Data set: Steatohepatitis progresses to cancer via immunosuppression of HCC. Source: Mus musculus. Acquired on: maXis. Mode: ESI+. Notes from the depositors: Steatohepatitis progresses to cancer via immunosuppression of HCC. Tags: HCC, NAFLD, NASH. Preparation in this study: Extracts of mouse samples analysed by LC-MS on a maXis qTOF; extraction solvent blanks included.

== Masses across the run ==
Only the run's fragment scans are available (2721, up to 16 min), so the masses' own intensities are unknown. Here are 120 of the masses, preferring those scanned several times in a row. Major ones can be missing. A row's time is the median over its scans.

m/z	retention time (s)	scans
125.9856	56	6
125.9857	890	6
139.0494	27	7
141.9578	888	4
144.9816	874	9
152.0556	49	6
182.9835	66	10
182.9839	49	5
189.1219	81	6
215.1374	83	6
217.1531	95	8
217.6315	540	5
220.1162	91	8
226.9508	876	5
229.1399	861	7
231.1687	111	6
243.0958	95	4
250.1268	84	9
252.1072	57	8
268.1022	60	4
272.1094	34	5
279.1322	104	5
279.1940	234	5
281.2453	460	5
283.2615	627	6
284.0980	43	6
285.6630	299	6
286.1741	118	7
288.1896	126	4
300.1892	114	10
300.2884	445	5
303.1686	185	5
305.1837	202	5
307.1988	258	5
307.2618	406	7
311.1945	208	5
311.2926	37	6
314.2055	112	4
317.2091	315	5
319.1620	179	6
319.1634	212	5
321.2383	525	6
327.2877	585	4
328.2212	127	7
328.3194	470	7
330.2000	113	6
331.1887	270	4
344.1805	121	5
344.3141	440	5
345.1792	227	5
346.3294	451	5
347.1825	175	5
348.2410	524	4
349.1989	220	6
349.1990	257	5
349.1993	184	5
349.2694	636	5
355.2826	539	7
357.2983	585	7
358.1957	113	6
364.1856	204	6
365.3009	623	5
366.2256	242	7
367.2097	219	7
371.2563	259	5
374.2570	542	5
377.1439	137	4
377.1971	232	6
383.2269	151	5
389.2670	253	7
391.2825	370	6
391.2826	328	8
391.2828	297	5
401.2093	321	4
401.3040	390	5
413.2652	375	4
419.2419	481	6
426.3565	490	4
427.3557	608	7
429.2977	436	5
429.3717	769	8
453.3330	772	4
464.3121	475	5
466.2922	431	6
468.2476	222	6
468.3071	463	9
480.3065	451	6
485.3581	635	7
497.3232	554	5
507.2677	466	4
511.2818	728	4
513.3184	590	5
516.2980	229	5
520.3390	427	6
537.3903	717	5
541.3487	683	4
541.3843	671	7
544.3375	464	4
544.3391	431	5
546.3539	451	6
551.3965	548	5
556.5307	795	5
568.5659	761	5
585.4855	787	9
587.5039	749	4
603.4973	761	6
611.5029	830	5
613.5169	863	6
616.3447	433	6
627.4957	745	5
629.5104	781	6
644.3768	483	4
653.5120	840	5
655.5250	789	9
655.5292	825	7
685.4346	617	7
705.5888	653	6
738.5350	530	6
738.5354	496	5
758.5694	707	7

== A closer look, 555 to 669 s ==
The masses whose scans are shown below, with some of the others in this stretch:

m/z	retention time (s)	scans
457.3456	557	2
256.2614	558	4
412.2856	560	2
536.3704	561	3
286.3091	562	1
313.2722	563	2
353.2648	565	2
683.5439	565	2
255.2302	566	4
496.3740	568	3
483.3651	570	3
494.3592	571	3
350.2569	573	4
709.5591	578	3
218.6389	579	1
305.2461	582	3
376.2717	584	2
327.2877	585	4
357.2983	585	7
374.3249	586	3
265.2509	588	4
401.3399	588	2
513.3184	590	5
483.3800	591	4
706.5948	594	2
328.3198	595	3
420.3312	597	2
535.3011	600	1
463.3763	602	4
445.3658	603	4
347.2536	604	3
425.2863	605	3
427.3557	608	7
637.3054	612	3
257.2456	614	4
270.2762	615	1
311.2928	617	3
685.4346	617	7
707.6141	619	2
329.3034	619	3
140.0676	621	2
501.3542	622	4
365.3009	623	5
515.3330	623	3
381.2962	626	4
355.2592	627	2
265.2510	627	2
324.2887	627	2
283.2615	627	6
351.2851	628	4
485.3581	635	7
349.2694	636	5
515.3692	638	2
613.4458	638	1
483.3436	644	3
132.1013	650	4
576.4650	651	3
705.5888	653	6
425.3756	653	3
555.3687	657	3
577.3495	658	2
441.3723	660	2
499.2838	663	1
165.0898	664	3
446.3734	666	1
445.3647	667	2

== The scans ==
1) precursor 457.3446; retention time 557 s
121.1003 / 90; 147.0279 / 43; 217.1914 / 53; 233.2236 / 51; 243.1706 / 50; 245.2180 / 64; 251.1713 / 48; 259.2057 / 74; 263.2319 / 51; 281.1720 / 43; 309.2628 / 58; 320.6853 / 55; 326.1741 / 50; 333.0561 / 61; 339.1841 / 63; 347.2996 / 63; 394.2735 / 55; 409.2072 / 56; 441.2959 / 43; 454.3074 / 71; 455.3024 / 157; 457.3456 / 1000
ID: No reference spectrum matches. No confident formula.

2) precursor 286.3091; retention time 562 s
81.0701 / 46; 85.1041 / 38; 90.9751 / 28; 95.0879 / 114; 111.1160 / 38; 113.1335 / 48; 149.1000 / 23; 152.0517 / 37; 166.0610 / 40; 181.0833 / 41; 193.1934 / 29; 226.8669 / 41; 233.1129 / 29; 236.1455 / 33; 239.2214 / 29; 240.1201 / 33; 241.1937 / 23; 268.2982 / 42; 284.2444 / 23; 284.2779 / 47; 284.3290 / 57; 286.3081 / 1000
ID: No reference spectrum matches. No confident formula. Mass differences fit H2O to 268.2982. Low-mass fragments fit 113.1335 C8H17+, 81.0701 C6H9+.

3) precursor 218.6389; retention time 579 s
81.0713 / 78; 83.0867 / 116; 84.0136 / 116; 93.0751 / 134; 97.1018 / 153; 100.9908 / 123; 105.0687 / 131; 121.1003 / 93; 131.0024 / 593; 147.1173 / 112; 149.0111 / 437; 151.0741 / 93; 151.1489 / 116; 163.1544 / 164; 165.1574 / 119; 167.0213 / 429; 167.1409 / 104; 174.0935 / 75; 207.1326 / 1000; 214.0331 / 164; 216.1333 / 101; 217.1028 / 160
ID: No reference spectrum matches. No confident formula.

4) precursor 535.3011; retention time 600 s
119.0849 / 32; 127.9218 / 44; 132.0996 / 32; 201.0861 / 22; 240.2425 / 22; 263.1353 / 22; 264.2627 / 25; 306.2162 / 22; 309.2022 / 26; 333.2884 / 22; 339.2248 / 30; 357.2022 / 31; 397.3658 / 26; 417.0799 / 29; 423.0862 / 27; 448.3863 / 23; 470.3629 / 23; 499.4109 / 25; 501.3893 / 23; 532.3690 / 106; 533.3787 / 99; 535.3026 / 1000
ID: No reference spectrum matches. No confident formula.

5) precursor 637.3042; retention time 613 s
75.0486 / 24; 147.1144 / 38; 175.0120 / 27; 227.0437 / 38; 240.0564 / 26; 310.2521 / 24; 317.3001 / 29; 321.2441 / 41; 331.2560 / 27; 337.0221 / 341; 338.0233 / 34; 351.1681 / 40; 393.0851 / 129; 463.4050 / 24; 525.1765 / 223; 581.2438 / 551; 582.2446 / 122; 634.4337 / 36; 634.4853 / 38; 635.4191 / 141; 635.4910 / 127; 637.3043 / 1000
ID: Best ion formula, uncertain: C23H46N6NaO13+. A better scan would help confirm this.
Structure candidates for C23H46N6O13 [M+Na]+, most likely first:
Neomycin, NCC1OC(OC2C(CO)OC(OC3C(O)C(N)CC(N)C3OC3OC(CN)C(O)C(O)C3N)C2O)C(N)C(O)C1O (12%)
something else (88%)
Assigned peaks:
m/z 637.3043 C23H46N6NaO13+ (precursor)
m/z 525.1765 C15H30N6NaO13+
m/z 351.1681 C12H28N2NaO8+

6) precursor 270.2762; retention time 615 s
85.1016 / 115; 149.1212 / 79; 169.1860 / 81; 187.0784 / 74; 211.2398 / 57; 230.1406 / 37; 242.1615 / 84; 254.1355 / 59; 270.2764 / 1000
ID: Best ion formula, uncertain: C17H36NO+. A better scan would help confirm this.

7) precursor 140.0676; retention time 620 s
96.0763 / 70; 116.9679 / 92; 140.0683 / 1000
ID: Best ion formula, uncertain: C5H11NNaO2+. This ion alone may not settle the call.

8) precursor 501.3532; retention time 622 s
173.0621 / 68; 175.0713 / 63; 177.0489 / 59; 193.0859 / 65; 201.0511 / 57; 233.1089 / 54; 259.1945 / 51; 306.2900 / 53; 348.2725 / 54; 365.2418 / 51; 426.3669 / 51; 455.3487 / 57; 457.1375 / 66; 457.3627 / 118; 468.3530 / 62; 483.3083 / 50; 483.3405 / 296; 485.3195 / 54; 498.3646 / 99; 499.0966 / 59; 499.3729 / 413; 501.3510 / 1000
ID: Best ion formula, uncertain: C31H49O5+. A better scan would help confirm this.

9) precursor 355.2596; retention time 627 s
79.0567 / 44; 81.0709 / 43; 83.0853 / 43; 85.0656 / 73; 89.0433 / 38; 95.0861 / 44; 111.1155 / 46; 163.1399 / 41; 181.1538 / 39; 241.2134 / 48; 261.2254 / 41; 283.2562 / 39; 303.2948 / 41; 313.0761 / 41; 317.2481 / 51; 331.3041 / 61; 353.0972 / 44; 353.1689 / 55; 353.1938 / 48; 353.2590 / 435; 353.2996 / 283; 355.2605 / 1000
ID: Ion formula C22H36NaO2+; adduct and structure open. This ion alone may not settle the call.

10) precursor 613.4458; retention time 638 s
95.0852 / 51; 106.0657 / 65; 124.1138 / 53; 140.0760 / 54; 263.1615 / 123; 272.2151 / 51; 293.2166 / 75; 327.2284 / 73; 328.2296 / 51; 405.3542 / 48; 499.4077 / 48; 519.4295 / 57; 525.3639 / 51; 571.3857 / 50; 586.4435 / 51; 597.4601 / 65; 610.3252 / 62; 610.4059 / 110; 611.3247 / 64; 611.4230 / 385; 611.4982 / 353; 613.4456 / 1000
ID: Best ion formula, uncertain: C38H61O6+. A better scan would help confirm this.

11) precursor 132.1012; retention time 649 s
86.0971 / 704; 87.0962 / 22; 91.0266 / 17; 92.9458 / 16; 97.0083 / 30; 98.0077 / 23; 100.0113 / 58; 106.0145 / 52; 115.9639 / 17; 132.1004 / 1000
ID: Ion C6H14NO2+, likely [M+H]+ of C6H13NO2; structure open. Class: Carboxylic acids and derivatives. A better scan would help confirm this.
Structure candidates for C6H13NO2 [M+H]+, most likely first:
Leucine, CC(C)CC(N)C(=O)O (47%)
Isoleucine, CCC(C)C(N)C(=O)O (6%)
something else (47%)
Assigned peaks:
m/z 132.1004 C6H14NO2+ (precursor)
m/z 86.0971 C5H12N+

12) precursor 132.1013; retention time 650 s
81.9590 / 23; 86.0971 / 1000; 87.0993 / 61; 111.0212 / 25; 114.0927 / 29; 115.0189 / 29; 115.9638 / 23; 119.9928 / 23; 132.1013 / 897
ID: Ion C6H14NO2+, likely [M+H]+ of C6H13NO2; structure open. Class: Carboxylic acids and derivatives. A better scan would help confirm this.
Structure candidates for C6H13NO2 [M+H]+, most likely first:
Leucine, CC(C)CC(N)C(=O)O (27%)
something else (73%)
Assigned peaks:
m/z 132.1013 C6H14NO2+ (precursor)
m/z 86.0971 C5H12N+

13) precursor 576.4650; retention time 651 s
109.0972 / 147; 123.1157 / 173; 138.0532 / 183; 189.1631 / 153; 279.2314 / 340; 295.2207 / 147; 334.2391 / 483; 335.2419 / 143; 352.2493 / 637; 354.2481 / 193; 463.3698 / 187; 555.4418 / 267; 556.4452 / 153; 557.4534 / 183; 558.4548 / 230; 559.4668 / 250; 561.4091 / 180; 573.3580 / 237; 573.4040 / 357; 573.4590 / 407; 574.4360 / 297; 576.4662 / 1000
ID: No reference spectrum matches. No confident formula. Mass differences fit H2O to 558.4548.

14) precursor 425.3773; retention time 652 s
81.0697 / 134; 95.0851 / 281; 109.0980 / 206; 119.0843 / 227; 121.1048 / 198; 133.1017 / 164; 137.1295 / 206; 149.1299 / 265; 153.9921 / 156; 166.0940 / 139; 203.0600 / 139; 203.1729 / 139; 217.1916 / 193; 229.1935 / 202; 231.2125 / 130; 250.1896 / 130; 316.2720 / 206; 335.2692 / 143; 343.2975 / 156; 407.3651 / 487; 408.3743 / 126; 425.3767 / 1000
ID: Best ion formula, uncertain: C30H49O+.

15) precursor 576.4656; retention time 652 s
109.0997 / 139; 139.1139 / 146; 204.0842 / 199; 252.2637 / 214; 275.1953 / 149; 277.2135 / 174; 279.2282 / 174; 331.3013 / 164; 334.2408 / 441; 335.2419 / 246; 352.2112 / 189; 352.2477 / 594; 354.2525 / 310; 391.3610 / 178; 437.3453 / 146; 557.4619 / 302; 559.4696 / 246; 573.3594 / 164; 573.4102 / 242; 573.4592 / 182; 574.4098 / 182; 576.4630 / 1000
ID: [M+H]+ of C32H65NO5S; a weak lead is Sulfobacin B, CC(C)CCCCCCCCCCCC(=O)NC(CS(=O)(=O)O)C(O)CCCCCCCCCCCC(C)C or something close to it.

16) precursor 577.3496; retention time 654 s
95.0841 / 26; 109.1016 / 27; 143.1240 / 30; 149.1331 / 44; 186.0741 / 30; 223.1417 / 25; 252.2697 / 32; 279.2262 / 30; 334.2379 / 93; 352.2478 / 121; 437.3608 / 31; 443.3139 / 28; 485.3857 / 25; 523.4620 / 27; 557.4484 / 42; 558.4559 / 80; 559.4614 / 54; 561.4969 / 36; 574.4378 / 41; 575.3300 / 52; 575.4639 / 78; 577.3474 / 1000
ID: Ion formula C34H50NaO6+; adduct and structure open. This ion alone may not settle the call.

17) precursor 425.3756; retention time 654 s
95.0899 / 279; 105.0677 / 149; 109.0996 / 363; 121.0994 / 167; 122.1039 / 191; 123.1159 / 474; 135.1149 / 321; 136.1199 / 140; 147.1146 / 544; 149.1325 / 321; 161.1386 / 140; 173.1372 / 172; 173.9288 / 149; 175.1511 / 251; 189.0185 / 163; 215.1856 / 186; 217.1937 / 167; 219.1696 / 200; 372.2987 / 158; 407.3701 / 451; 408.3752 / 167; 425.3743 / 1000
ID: Ion formula C30H49O+; adduct and structure open.

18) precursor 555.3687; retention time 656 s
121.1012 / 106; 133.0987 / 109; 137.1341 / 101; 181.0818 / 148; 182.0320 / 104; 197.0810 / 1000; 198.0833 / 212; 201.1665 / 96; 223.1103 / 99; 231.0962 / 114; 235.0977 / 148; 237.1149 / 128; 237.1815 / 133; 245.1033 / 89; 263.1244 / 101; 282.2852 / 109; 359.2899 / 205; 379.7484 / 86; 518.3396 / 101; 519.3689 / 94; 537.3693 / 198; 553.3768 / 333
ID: Ion formula C34H51O6+; adduct and structure open. A better scan would help confirm this.
Assigned peaks:
m/z 359.2899 C24H39O2+
m/z 263.1244 C15H19O4+
m/z 245.1033 C11H17O6+
m/z 237.1815 C15H25O2+
m/z 235.0977 C13H15O4+
m/z 223.1103 C16H15O+
m/z 197.0810 C10H13O4+
m/z 121.1012 C9H13+

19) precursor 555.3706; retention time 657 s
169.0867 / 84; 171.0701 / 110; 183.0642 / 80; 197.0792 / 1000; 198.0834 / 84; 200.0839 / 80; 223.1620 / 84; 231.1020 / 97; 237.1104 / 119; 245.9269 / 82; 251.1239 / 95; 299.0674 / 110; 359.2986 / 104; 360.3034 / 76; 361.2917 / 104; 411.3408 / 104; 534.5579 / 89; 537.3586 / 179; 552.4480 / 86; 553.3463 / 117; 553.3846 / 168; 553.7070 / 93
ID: Best ion formula, uncertain: C34H51O6+. A better scan would help confirm this.
Assigned peaks:
m/z 537.3586 C34H49O5+
m/z 361.2917 C20H41O5+
m/z 251.1239 C14H19O4+
m/z 237.1104 C13H17O4+
m/z 231.1020 C14H15O3+
m/z 197.0792 C10H13O4+
m/z 183.0642 C9H11O4+
m/z 169.0867 C9H13O3+

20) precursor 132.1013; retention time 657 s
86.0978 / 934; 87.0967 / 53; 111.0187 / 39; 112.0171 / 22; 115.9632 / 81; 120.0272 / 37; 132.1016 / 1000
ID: [M+H]+ of C6H13NO2; a weak lead is Leucine, CC(C)CC(N)C(=O)O or something close to it. Class: Carboxylic acids and derivatives.
Assigned peaks:
m/z 132.1016 C6H14NO2+ (precursor)
m/z 86.0978 C5H12N+

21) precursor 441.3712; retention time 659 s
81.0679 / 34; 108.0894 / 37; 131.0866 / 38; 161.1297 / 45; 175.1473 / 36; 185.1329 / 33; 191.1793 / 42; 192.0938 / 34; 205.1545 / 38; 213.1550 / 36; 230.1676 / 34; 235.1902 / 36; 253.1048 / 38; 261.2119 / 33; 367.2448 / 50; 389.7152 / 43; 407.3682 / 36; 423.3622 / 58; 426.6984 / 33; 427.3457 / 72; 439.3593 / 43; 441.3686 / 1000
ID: Best ion formula, uncertain: C30H49O2+.

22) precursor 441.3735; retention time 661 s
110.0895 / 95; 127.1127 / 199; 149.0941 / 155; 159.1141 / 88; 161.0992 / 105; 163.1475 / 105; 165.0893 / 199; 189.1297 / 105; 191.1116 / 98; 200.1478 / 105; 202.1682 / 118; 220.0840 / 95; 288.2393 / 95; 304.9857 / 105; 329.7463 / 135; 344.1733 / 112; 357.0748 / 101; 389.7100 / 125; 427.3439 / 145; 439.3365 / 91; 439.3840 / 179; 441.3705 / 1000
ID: Best ion formula, uncertain: C30H49O2+. A better scan would help confirm this.

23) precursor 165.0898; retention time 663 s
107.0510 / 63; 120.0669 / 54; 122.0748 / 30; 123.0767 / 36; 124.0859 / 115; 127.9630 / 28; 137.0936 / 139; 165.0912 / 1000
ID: Ion C10H13O2+, likely [M+H]+ of C10H12O2; structure open. A better scan would help confirm this.
Assigned peaks:
m/z 165.0912 C10H13O2+ (precursor)
m/z 137.0936 C9H13O+

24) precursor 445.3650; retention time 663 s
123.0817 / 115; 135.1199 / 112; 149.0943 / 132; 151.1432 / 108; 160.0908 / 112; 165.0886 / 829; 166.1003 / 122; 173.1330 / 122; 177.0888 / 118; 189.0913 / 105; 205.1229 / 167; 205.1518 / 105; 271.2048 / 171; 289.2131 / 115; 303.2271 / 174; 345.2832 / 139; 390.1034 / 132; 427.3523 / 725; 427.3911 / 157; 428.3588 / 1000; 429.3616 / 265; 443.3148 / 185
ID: Best ion formula, uncertain: C29H49O3+.
Assigned peaks:
m/z 427.3523 C29H47O2+
m/z 303.2271 C20H31O2+
m/z 289.2131 C19H29O2+
m/z 271.2048 C19H27O+
m/z 205.1229 C13H17O2+
m/z 189.0913 C12H13O2+
m/z 177.0888 C11H13O2+
m/z 173.1330 C13H17+
m/z 165.0886 C10H13O2+
m/z 149.0943 C10H13O+
m/z 123.0817 C8H11O+

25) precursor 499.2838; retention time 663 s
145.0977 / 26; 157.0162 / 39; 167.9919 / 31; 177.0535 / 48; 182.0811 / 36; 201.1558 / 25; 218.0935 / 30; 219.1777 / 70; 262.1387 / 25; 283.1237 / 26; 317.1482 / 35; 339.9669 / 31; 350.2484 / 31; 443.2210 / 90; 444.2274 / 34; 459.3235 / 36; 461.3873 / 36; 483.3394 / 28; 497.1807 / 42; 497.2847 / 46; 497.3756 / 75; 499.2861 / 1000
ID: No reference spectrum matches. No confident formula. Mass differences fit C4H8 to 443.2210.

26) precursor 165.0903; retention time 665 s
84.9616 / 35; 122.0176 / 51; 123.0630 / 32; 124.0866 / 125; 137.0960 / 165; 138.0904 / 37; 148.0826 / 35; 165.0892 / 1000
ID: Best ion formula, uncertain: C10H13O2+.
Structure candidates for C10H12O2 [M+H]+, most likely first:
4-methyl-2-[(1E)-3-methylbuta-1,3-dienyl]-2H-furan-5-one, C=C(C)C=CC1C=C(C)C(=O)O1 (12%)
4-oxotricyclo[3.3.1.03,7]nonane-1-carbaldehyde, O=CC12CC3CC(C1)C(C2)C3=O (3%)
something else (85%)
Assigned peaks:
m/z 165.0892 C10H13O2+ (precursor)
m/z 137.0960 C9H13O+

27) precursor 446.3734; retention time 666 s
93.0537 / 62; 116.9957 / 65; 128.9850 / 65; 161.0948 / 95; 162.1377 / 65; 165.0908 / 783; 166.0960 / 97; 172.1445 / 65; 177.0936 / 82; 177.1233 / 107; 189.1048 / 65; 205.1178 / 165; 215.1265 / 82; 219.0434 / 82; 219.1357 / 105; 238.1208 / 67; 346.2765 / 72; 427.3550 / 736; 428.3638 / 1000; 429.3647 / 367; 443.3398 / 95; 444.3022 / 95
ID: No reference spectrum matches. Tentative formulas, best first: C27H48N3O2+, score 0.80. If right, neutral C27H47N3O2, [M+H]+. If C27H48N3O2+: fragment formulas: 428.3638 C27H46N3O+, 238.1208 C16H16NO+, 219.1357 C14H19O2+, 172.1445 C8H18N3O+, 165.0908 C10H13O2+, 161.0948 C11H13O+. Mass differences fit H2O to 428.3638.

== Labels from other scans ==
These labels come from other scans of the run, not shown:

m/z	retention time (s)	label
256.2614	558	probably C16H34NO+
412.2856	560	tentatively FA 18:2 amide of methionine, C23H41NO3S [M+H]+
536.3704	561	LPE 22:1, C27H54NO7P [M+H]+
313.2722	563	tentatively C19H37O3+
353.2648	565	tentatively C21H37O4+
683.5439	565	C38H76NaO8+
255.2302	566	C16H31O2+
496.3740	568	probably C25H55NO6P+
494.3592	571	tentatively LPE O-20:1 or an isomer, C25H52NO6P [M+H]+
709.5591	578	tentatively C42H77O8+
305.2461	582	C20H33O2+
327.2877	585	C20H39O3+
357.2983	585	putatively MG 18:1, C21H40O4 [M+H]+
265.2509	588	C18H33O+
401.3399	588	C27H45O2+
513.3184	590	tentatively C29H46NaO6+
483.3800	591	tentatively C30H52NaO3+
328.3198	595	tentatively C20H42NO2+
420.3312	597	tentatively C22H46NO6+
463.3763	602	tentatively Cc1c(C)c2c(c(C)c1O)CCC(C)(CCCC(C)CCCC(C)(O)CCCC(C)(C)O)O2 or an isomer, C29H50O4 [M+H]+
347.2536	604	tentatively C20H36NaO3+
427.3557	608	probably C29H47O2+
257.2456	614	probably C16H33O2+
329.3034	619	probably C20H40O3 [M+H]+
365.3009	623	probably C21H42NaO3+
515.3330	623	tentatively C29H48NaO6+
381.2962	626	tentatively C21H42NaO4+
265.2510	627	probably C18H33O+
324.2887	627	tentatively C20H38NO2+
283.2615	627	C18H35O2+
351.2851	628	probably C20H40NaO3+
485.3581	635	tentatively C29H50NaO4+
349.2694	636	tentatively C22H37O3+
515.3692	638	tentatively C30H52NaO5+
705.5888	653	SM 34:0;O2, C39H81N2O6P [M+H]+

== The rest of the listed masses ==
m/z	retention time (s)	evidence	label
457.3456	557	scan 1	unknown
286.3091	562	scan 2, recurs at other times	unknown (perhaps background, or a peak's tail)
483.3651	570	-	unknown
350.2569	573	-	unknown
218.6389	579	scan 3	unknown
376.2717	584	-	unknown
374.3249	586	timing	probably [M+NH4]+ of the molecule that gives 357.2983 (putatively MG 18:1)
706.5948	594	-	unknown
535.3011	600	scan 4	unknown
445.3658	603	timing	probably [M+H-H2O]+ of the molecule that gives 463.3763 (C29H50O4)
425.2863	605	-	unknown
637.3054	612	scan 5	tentatively C23H46N6NaO13+
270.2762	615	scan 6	tentatively C17H36NO+
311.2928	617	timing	probably [M+H-H2O]+ of the molecule that gives 329.3034 (C20H40O3)
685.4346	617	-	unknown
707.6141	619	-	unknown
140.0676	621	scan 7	tentatively C5H11NNaO2+
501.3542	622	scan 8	tentatively C31H49O5+
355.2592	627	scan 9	probably C22H36NaO2+
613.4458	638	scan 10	tentatively C38H61O6+
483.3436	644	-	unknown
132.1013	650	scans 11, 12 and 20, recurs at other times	tentatively Leucine or an isomer, C6H13NO2 [M+H]+ (perhaps background, or a peak's tail)
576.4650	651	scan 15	tentatively Sulfobacin B or an isomer, C32H65NO5S [M+H]+
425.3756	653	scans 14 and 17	tentatively C30H49O+
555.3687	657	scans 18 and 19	probably C34H51O6+
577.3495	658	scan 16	probably C34H50NaO6+
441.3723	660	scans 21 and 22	tentatively C30H49O2+
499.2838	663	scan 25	unknown
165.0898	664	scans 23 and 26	probably C10H12O2 [M+H]+
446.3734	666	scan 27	unknown
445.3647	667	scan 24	tentatively C29H49O3+

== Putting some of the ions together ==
- At 585 s, 2 masses probably come from one molecule, putatively MG 18:1 (C21H40O4): 357.2983 [M+H]+ and 374.3249 [M+NH4]+.
- At 602 s, 2 masses probably come from one molecule, tentatively Cc1c(C)c2c(c(C)c1O)CCC(C)(CCCC(C)CCCC(C)(O)CCCC(C)(C)O)O2 or an isomer (C29H50O4): 463.3763 [M+H]+ and 445.3658 [M+H-H2O]+.
- At 619 s, 2 masses probably come from one molecule, C20H40O3: 329.3034 [M+H]+ and 311.2928 [M+H-H2O]+.